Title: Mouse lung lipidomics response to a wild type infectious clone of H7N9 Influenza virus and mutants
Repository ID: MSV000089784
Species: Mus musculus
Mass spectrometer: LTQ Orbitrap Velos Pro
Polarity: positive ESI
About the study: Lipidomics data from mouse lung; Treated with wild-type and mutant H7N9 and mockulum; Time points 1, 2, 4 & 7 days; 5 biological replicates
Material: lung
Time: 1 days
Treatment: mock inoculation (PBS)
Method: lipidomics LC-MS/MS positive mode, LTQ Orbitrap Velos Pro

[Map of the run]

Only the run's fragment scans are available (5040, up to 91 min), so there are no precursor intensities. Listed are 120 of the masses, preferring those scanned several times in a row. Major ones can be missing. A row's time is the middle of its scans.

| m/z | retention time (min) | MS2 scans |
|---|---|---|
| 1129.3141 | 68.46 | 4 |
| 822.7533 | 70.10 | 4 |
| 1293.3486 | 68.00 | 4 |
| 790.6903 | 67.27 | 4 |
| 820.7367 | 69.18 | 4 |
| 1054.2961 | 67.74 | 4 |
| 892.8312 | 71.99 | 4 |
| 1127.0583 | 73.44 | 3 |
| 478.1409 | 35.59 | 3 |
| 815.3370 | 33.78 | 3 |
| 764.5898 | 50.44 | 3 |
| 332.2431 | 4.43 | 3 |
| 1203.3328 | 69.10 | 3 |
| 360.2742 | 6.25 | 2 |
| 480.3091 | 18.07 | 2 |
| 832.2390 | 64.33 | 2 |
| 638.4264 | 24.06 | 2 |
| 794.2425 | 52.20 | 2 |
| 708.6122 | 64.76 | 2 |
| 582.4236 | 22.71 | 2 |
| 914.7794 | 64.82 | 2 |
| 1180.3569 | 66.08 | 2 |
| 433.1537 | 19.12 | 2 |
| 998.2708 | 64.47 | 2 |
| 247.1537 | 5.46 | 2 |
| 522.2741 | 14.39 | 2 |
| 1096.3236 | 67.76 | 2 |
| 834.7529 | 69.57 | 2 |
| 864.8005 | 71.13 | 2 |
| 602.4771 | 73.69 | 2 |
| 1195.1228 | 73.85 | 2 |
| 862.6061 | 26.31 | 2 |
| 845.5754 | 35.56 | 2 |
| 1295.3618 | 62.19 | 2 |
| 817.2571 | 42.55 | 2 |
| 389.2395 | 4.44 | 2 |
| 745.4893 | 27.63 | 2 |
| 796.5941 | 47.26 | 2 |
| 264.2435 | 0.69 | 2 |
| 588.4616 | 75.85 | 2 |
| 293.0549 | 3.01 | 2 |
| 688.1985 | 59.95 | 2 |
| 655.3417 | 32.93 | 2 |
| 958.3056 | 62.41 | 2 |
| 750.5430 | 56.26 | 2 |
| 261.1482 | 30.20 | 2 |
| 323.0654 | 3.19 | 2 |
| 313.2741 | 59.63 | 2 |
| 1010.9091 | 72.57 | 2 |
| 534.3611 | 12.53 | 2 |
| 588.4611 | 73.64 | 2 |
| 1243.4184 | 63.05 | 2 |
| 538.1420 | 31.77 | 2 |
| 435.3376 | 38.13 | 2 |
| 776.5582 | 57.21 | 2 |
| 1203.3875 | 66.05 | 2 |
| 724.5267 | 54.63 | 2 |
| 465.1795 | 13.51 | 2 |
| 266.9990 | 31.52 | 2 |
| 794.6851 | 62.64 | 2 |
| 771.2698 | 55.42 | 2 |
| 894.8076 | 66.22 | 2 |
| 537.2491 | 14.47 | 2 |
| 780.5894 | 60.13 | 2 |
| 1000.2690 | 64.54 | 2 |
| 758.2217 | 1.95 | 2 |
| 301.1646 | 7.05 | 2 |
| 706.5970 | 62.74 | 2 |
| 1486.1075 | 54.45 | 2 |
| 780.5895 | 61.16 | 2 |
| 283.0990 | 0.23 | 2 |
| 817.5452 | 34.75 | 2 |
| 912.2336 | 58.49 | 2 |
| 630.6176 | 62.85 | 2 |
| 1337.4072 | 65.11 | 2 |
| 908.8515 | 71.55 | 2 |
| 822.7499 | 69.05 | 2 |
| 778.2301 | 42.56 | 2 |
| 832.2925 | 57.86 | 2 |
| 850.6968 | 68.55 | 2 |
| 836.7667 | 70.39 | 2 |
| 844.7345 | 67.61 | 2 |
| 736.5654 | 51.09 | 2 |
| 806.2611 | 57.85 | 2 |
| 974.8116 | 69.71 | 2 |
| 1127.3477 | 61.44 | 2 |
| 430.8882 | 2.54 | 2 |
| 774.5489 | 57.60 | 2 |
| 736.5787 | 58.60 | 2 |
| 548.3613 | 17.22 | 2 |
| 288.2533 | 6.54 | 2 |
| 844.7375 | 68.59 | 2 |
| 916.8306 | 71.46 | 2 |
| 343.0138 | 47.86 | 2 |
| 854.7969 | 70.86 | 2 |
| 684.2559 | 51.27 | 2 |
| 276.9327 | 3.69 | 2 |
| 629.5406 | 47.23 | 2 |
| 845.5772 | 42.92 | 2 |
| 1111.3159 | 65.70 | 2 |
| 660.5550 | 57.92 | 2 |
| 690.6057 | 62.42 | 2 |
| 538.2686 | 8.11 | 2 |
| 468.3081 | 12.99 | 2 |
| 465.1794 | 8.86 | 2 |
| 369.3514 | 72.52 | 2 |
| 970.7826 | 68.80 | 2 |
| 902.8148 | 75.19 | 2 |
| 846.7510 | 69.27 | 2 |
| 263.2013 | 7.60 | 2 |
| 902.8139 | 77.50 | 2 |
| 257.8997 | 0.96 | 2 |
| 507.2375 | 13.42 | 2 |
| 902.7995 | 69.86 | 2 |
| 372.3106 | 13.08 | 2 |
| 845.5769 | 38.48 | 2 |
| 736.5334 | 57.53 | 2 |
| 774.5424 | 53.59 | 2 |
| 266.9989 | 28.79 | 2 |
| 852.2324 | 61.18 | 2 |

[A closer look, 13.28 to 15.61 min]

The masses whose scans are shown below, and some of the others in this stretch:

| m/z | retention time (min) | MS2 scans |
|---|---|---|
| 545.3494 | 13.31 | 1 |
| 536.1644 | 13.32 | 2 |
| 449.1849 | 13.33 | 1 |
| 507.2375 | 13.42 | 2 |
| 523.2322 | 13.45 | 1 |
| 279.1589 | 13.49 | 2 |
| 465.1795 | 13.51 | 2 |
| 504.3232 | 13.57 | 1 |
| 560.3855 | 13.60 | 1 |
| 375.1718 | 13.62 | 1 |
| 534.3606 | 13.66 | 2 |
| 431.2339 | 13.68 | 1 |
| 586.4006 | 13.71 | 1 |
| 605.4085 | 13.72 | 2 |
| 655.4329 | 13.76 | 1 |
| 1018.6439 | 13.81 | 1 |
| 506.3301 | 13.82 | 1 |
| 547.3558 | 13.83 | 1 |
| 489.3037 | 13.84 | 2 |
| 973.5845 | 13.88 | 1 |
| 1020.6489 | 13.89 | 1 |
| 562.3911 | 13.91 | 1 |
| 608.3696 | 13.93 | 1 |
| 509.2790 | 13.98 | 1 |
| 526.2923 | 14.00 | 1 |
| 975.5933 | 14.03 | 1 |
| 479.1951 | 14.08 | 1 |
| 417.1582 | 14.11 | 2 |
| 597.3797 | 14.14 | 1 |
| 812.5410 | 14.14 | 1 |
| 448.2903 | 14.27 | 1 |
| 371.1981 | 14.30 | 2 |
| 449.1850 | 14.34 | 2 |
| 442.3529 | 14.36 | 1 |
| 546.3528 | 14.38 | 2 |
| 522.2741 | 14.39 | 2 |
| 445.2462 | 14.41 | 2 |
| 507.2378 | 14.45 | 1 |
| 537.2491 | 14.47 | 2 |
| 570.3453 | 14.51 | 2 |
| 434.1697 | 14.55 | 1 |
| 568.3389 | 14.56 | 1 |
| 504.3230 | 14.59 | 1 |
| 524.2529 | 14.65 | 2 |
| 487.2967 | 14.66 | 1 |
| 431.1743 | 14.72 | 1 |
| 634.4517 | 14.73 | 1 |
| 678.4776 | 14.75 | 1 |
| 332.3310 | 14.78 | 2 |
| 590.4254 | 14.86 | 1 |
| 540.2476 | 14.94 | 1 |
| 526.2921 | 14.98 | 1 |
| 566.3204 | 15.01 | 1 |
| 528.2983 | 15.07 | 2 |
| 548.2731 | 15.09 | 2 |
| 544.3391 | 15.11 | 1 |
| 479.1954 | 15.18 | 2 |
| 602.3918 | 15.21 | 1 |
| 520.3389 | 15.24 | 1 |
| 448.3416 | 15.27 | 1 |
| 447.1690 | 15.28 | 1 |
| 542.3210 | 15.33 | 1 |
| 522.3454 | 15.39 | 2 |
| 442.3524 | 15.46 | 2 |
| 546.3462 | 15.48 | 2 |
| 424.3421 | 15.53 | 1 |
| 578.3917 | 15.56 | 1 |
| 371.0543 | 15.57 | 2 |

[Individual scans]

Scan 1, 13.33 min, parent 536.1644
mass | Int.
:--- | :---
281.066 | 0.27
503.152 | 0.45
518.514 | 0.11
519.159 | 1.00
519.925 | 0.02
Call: Reads as siloxane background ion. A better scan would help confirm this.

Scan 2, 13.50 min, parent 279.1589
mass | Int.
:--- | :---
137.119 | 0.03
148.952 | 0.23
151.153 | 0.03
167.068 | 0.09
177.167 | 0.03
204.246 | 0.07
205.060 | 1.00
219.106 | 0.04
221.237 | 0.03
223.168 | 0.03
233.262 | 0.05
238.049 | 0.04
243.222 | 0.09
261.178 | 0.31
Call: Composition C16H23O4+; not identified further. A better scan would help confirm this. Much of the strong signal is not assigned to this ion.

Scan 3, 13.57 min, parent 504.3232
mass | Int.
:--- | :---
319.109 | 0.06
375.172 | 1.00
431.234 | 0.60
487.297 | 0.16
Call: Mass differences fit NH3 to 487.297. Best ion formula, uncertain: C29H47NO4P+.
Candidates for C29H43O4P [M+NH4]+, with the chance of each:
- CC(C)(C)c1cc2c(c(C(C)(C)C)c1)OP(=O)(O)Oc1c(cc(C(C)(C)C)cc1C(C)(C)C)C2, p=0.46
- none of these, p=0.54

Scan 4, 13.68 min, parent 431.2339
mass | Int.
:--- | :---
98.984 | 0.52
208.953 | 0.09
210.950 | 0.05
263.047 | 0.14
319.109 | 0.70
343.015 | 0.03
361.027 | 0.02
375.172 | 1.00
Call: Mass differences fit C4H8 to 375.172. Tentative formulas, best first: C25H36O4P+ 0.33.

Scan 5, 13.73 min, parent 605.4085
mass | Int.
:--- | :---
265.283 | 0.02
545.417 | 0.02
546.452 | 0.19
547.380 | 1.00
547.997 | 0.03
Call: Tentative formulas, best first: C41H53N2O2+ 0.14.

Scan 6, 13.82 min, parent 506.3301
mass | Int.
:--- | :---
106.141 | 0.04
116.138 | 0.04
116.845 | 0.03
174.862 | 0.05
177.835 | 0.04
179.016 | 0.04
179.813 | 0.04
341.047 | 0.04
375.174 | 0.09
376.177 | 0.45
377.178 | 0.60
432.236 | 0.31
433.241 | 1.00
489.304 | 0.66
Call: Mass differences fit NH3 to 489.304.

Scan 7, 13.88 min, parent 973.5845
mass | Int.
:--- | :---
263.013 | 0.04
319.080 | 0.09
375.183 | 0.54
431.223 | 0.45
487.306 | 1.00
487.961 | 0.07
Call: Best ion formula, uncertain: C58H87O8P2+. Another ion of the same compound would help confirm this.

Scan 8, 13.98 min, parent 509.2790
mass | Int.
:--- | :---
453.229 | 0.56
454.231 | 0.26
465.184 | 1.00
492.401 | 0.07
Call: Best ion formula, uncertain: C29H43NaO4P+. Another ion of the same compound would help confirm this.

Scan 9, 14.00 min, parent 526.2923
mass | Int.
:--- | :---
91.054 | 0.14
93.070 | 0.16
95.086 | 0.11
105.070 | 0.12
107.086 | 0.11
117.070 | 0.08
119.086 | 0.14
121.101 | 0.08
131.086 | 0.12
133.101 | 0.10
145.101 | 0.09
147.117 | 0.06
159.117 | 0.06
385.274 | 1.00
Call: Fragment formulas: 385.274 C25H37O3+, 93.070 C7H9+. Lipid: LPE 22:6 (C27H44NO7P, [M+H]+).

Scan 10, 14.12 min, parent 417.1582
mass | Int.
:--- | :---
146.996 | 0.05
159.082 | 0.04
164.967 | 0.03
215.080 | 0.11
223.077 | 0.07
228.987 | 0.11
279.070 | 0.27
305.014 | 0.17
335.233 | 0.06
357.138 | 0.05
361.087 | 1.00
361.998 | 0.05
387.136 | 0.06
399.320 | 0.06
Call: Best ion formula, uncertain: C19H31O6P2+. A better scan would help confirm this. Much of the strong signal is not assigned to this ion.

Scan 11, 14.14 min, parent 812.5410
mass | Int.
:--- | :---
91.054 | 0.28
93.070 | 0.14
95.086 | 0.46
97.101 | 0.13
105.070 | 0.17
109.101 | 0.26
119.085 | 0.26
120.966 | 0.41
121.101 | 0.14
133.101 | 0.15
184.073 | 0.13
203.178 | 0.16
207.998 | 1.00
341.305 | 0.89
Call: Tentative: PS 38:4 (C44H78NO10P, [M+H]+). Belongs to phosphatidylserine.

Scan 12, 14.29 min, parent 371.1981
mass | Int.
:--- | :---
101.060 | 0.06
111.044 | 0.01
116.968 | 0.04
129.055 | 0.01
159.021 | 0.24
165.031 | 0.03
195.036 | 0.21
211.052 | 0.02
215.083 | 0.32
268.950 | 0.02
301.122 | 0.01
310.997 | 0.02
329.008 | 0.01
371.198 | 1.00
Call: Reads as metal adduct ion.

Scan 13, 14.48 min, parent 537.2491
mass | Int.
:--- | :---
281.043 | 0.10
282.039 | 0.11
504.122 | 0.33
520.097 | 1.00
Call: Reads as siloxane background ion. A better scan would help confirm this.

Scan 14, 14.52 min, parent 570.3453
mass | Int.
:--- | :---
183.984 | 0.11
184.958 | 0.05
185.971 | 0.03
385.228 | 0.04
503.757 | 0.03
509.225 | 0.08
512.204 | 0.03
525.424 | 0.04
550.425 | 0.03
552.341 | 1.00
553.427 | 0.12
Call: Composition C30H51NO7P+; not identified further. The selected precursor is its M+2 isotope peak.

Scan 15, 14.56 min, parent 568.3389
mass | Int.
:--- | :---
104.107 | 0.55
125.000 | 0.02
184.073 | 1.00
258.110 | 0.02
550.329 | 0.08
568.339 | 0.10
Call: Assigned ions: 550.329 C30H49NO6P+, 184.073 C5H15NO4P+, 104.107 C5H14NO+. lysophosphatidylcholine; LPC 22:6; C30H50NO7P; [M+H]+.

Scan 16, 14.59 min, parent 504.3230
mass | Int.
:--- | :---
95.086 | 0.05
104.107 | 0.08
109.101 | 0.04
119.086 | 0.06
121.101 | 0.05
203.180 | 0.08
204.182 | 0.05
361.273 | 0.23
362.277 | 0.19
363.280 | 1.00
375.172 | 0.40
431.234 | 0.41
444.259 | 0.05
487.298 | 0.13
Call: Mass differences fit NH3 to 487.298. Peaks explained: 431.234 C25H36O4P+, 375.172 C21H28O4P+. Best ion formula, uncertain: C29H47NO4P+.
Candidates for C29H43O4P [M+NH4]+, with the chance of each:
- CC(C)(C)c1cc2c(c(C(C)(C)C)c1)OP(=O)(O)Oc1c(cc(C(C)(C)C)cc1C(C)(C)C)C2, p=0.38
- COP1(=O)Oc2c(cc(C(C)(C)C)cc2C(C)(C)C)-c2cc(C(C)(C)C)cc(C(C)(C)C)c2O1, p=0.04
- none of these, p=0.58

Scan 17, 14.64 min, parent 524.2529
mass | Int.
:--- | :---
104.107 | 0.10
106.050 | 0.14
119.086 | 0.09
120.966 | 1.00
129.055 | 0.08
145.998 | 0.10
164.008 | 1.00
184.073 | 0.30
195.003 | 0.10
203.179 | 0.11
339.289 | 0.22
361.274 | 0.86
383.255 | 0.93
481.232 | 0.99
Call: Low-mass fragments fit 129.055 C6H9O3+, 119.086 C9H11+, 106.050 C3H8NO3+, 104.107 C5H14NO+.

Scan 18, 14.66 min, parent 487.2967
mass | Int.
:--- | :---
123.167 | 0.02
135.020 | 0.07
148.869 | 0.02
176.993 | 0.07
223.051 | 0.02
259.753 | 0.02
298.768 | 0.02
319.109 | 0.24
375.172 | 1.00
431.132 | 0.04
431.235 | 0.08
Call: Fragment formulas: 431.235 C25H36O4P+, 375.172 C21H28O4P+, 319.109 C17H20O4P+, 135.020 C4H8O3P+. Likely formula C29H43O4P ([M+H]+, ion C29H44O4P+). Likely class: Organic phosphoric acids and derivatives.
Candidates for C29H43O4P [M+H]+, with the chance of each:
- CC(C)(C)c1cc2c(c(C(C)(C)C)c1)OP(=O)(O)Oc1c(cc(C(C)(C)C)cc1C(C)(C)C)C2, p=0.32
- CC(C)(C)c1ccc2c(C(C)(C)C)c1Cc1c(C(C)(C)C)ccc(c1C(C)(C)C)OP(=O)(O)O2, p=0.04
- COP1(=O)Oc2c(cc(C(C)(C)C)cc2C(C)(C)C)-c2cc(C(C)(C)C)cc(C(C)(C)C)c2O1, p=0.04
- CC(C)(C)c1cc2c(c(C(C)(C)C)c1)Cc1c(cc(C(C)(C)C)cc1C(C)(C)C)OP(=O)(O)O2, p=0.04
- none of these, p=0.56

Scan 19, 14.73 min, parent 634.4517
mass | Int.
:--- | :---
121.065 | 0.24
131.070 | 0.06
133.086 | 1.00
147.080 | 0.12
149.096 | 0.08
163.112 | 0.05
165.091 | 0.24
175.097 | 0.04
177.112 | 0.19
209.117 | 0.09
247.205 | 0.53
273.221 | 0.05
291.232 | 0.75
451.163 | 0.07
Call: Assigned product ions: 291.232 C19H31O2+, 247.205 C17H27O+, 133.086 C6H13O3+. Nonoxynol-9, CCCCCCCCCc1ccc(OCCOCCOCCOCCOCCOCCOCCOCCOCCO)cc1 or a close isomer (C33H60O10, [M+NH4]+). Likely class: Phenol ethers.
Candidates for C33H60O10 [M+NH4]+, with the chance of each:
- Nonoxynol-9, CCCCCCCCCc1ccc(OCCOCCOCCOCCOCCOCCOCCOCCOCCO)cc1, p=0.27
- CCC(C)CCC(CC)c1ccc(OCCOCCOCCOCCOCCOCCOCCOCCOCCO)cc1, p=0.07
- CCC(C)CC(C)(CC)c1ccc(OCCOCCOCCOCCOCCOCCOCCOCCOCCO)cc1, p=0.06
- CCCCCCC(C)(C)c1ccc(OCCOCCOCCOCCOCCOCCOCCOCCOCCO)cc1, p=0.05
- none of these, p=0.55

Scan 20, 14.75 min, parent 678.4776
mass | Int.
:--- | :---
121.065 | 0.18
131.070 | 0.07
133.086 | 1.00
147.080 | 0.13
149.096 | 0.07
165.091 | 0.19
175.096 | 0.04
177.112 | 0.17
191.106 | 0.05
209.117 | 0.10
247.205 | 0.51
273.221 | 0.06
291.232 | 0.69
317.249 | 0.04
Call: Fragment formulas: 291.232 C19H31O2+, 247.205 C17H27O+, 133.086 C6H13O3+. [M+NH4]+ of C35H64O11; a weak lead is CCCCCCCCCc1ccc(OCCOCCOCCOCCOCCOCCOCCOCCOCCOCCO)cc1 or something close to it. Likely class: Phenol ethers.
Candidates for C35H64O11 [M+NH4]+, with the chance of each:
- CCCCCCCCCc1ccc(OCCOCCOCCOCCOCCOCCOCCOCCOCCOCCO)cc1, p=0.18
- CC(C)CC(C)CC(C)c1ccc(OCCOCCOCCOCCOCCOCCOCCOCCOCCOCCO)cc1, p=0.06
- CCC(C)CCC(CC)c1ccc(OCCOCCOCCOCCOCCOCCOCCOCCOCCOCCO)cc1, p=0.06
- CCCCCCC(C)(C)c1ccc(OCCOCCOCCOCCOCCOCCOCCOCCOCCOCCO)cc1, p=0.04
- CC(C)CCCCCCc1ccc(OCCOCCOCCOCCOCCOCCOCCOCCOCCOCCO)cc1, p=0.03
- none of these, p=0.63

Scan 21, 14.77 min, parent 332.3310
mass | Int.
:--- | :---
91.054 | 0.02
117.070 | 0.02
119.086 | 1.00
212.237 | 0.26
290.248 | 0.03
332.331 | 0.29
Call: Fragment formulas: 212.237 C14H30N+, 119.086 C9H11+. Composition C23H42N+; not identified further.

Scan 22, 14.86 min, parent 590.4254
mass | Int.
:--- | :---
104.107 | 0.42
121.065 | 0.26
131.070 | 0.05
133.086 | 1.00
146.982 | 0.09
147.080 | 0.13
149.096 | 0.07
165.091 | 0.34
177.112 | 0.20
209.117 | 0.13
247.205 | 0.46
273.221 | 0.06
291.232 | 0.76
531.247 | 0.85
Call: Assigned ions: 291.232 C19H31O2+, 247.205 C17H27O+, 209.117 C12H17O3+, 165.091 C10H13O2+, 147.080 C10H11O+, 121.065 C8H9O+. Composition C31H60NO9+; not identified further. Likely class: Phenol ethers.

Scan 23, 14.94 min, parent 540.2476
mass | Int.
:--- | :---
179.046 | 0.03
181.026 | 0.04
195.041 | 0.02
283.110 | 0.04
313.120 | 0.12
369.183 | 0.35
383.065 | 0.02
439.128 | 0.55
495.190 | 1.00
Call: Mass differences fit C2H7N to 495.190. Tentative formulas, best first: C28H40NNaO6P+ 0.17.

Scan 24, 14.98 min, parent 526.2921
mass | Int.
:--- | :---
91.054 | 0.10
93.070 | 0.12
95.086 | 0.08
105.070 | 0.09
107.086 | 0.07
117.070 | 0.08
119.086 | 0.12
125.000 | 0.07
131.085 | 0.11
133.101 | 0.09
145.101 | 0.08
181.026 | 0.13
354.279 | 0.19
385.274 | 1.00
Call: Fragments: 385.274 C25H37O3+, 354.279 C24H36NO+, 181.026 C5H10O5P+, 131.085 C10H11+, 119.086 C9H11+, 93.070 C7H9+. Fragments are those of a lysophosphatidylethanolamine. Mass fits LPE 22:6, C27H44NO7P, as [M+H]+.

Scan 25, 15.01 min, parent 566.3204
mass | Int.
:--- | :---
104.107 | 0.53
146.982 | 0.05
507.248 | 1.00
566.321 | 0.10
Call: Mass differences fit C3H9N to 507.248. Probably LPC 20:4, C28H50NO7P, as [M+Na]+.

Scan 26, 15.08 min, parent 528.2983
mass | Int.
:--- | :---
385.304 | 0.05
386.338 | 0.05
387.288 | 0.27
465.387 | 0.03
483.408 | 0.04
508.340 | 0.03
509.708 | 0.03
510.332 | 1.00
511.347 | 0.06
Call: Best ion formula, uncertain: C27H45NO7P+. The selected precursor is its M+2 isotope peak.

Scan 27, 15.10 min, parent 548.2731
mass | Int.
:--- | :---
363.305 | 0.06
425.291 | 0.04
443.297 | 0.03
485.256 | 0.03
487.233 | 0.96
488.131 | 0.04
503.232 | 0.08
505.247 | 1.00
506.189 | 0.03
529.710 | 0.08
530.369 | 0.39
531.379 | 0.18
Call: Composition C27H44NNaO7P+; not identified further. A better scan would help confirm this. Much of the strong signal is not assigned to this ion.

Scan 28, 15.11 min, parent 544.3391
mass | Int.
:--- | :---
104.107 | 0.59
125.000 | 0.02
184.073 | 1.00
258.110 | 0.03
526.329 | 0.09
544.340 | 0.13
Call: Assigned product ions: 184.073 C5H15NO4P+, 104.107 C5H14NO+. LPC 20:4, C28H50NO7P, [M+H]+; lysophosphatidylcholine by its class-specific fragments.

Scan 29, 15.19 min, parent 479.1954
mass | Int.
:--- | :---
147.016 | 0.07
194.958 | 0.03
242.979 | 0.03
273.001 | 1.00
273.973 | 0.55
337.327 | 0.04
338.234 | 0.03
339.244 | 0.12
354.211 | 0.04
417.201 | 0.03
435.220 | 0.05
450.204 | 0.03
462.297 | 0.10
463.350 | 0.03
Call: Best ion formula, uncertain: C21H37O8P2+. A better scan would help confirm this. Much of the strong signal is not assigned to this ion.

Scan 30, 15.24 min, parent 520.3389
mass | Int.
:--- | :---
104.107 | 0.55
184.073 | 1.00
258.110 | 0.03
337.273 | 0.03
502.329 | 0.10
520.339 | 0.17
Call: Peaks explained: 502.329 C26H49NO6P+, 184.073 C5H15NO4P+, 104.107 C5H14NO+. lysophosphatidylcholine; LPC 18:2; C26H50NO7P; [M+H]+.

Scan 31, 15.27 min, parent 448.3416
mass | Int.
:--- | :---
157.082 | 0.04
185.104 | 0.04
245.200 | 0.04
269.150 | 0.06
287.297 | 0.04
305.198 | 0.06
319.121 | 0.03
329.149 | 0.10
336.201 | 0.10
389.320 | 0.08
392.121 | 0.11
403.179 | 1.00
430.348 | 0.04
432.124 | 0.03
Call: Best ion formula, uncertain: C27H46NO4+. Much of the strong signal is not assigned to this ion.

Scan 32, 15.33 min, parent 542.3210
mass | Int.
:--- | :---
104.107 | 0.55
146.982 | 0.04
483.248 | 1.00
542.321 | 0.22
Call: Assigned product ions: 483.248 C23H41NaO7P+, 104.107 C5H14NO+. Likely formula C26H50NO7P ([M+Na]+, ion C26H50NNaO7P+).

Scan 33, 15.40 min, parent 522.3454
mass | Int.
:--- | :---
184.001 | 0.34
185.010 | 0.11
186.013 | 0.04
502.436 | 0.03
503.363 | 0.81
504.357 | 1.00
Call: Best ion formula, uncertain: C26H51NO7P+. The selected precursor is its M+2 isotope peak.

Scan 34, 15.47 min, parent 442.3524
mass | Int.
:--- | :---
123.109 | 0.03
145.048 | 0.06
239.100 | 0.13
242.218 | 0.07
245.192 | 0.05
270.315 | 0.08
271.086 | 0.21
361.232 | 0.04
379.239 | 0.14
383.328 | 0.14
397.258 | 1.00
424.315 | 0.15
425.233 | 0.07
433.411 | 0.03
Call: Composition C25H48NO5+; not identified further. A better scan would help confirm this. Much of the strong signal is not assigned to this ion.

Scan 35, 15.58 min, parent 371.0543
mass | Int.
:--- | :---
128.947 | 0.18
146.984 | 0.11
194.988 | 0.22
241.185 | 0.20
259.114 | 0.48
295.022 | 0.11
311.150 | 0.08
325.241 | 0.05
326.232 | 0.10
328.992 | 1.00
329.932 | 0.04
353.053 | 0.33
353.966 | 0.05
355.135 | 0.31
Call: Reads as metal adduct ion. A better scan would help confirm this.

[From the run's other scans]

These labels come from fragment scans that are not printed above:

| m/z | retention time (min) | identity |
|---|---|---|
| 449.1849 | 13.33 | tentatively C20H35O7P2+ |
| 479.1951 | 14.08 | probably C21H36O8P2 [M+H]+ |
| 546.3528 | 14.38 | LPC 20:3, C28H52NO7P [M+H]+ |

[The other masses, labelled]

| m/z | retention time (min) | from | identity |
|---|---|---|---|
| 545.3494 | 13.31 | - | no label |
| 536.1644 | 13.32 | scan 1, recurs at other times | probably a siloxane background ion (perhaps background, or a peak's tail) |
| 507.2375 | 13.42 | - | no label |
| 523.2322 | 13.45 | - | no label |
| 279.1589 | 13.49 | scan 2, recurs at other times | probably C16H23O4+ (the spectrum may be mixed) (perhaps background, or a peak's tail) |
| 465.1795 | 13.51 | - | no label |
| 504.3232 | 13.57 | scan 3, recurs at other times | tentatively C29H47NO4P+ (perhaps background, or a peak's tail) |
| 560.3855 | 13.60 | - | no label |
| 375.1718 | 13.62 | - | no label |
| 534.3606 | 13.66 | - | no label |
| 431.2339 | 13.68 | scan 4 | no label |
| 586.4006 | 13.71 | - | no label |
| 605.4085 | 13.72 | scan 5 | no label |
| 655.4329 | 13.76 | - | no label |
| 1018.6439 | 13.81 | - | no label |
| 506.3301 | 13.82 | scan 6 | no label |
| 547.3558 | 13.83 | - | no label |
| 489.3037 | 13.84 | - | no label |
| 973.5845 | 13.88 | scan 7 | tentatively C58H87O8P2+ |
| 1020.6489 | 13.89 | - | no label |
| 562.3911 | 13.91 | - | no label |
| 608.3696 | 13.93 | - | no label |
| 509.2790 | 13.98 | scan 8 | tentatively C29H43NaO4P+ |
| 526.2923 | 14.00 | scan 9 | LPE 22:6, C27H44NO7P [M+H]+ |
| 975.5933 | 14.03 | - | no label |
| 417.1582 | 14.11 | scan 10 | tentatively C19H31O6P2+ (the spectrum may be mixed) |
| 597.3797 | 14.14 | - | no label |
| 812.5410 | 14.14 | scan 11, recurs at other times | tentatively PS 38:4 or an isomer, C44H78NO10P [M+H]+ (perhaps background, or a peak's tail) |
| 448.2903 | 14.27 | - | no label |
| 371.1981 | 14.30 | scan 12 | probably a metal adduct ion |
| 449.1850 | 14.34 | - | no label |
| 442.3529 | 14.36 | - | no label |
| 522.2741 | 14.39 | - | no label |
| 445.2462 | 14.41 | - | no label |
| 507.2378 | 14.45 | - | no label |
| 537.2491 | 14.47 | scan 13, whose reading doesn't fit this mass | no label |
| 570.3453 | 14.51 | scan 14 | perhaps an isotope peak of C30H51NO7P+ |
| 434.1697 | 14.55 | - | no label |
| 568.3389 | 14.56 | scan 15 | LPC 22:6, C30H50NO7P [M+H]+ |
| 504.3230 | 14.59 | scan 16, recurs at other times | tentatively C29H47NO4P+ (perhaps background, or a peak's tail) |
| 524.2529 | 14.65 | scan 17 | no label |
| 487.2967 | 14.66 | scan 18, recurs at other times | probably C29H43O4P [M+H]+ (perhaps background, or a peak's tail) |
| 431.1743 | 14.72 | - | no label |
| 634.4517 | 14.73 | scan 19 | Nonoxynol-9 or an isomer, C33H60O10 [M+NH4]+, usually a lab contaminant |
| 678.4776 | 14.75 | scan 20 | tentatively CCCCCCCCCc1ccc(OCCOCCOCCOCCOCCOCCOCCOCCOCCOCCO)cc1 or an isomer, C35H64O11 [M+NH4]+, usually a lab contaminant |
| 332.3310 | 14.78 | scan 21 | C23H42N+ |
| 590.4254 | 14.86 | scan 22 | C31H60NO9+ |
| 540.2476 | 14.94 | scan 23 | no label |
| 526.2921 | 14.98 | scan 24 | LPE 22:6, C27H44NO7P [M+H]+ |
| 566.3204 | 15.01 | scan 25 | likely LPC 20:4, C28H50NO7P [M+Na]+ |
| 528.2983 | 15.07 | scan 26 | perhaps an isotope peak of C27H45NO7P+ |
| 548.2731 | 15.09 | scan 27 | probably C27H44NNaO7P+ (the spectrum may be mixed) |
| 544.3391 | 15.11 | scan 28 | LPC 20:4, C28H50NO7P [M+H]+ |
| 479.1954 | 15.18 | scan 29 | tentatively C21H37O8P2+ (the spectrum may be mixed) |
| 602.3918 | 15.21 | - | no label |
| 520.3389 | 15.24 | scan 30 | LPC 18:2, C26H50NO7P [M+H]+ |
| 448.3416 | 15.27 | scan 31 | tentatively C27H46NO4+ (the spectrum may be mixed) |
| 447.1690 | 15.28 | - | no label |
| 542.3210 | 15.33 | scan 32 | probably C26H50NO7P [M+Na]+ |
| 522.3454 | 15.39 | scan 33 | perhaps an isotope peak of C26H51NO7P+ |
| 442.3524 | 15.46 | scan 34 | probably C25H48NO5+ (the spectrum may be mixed) |
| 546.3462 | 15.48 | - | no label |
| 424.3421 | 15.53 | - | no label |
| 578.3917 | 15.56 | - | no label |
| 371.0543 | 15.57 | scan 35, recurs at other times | probably a metal adduct ion (perhaps background, or a peak's tail) |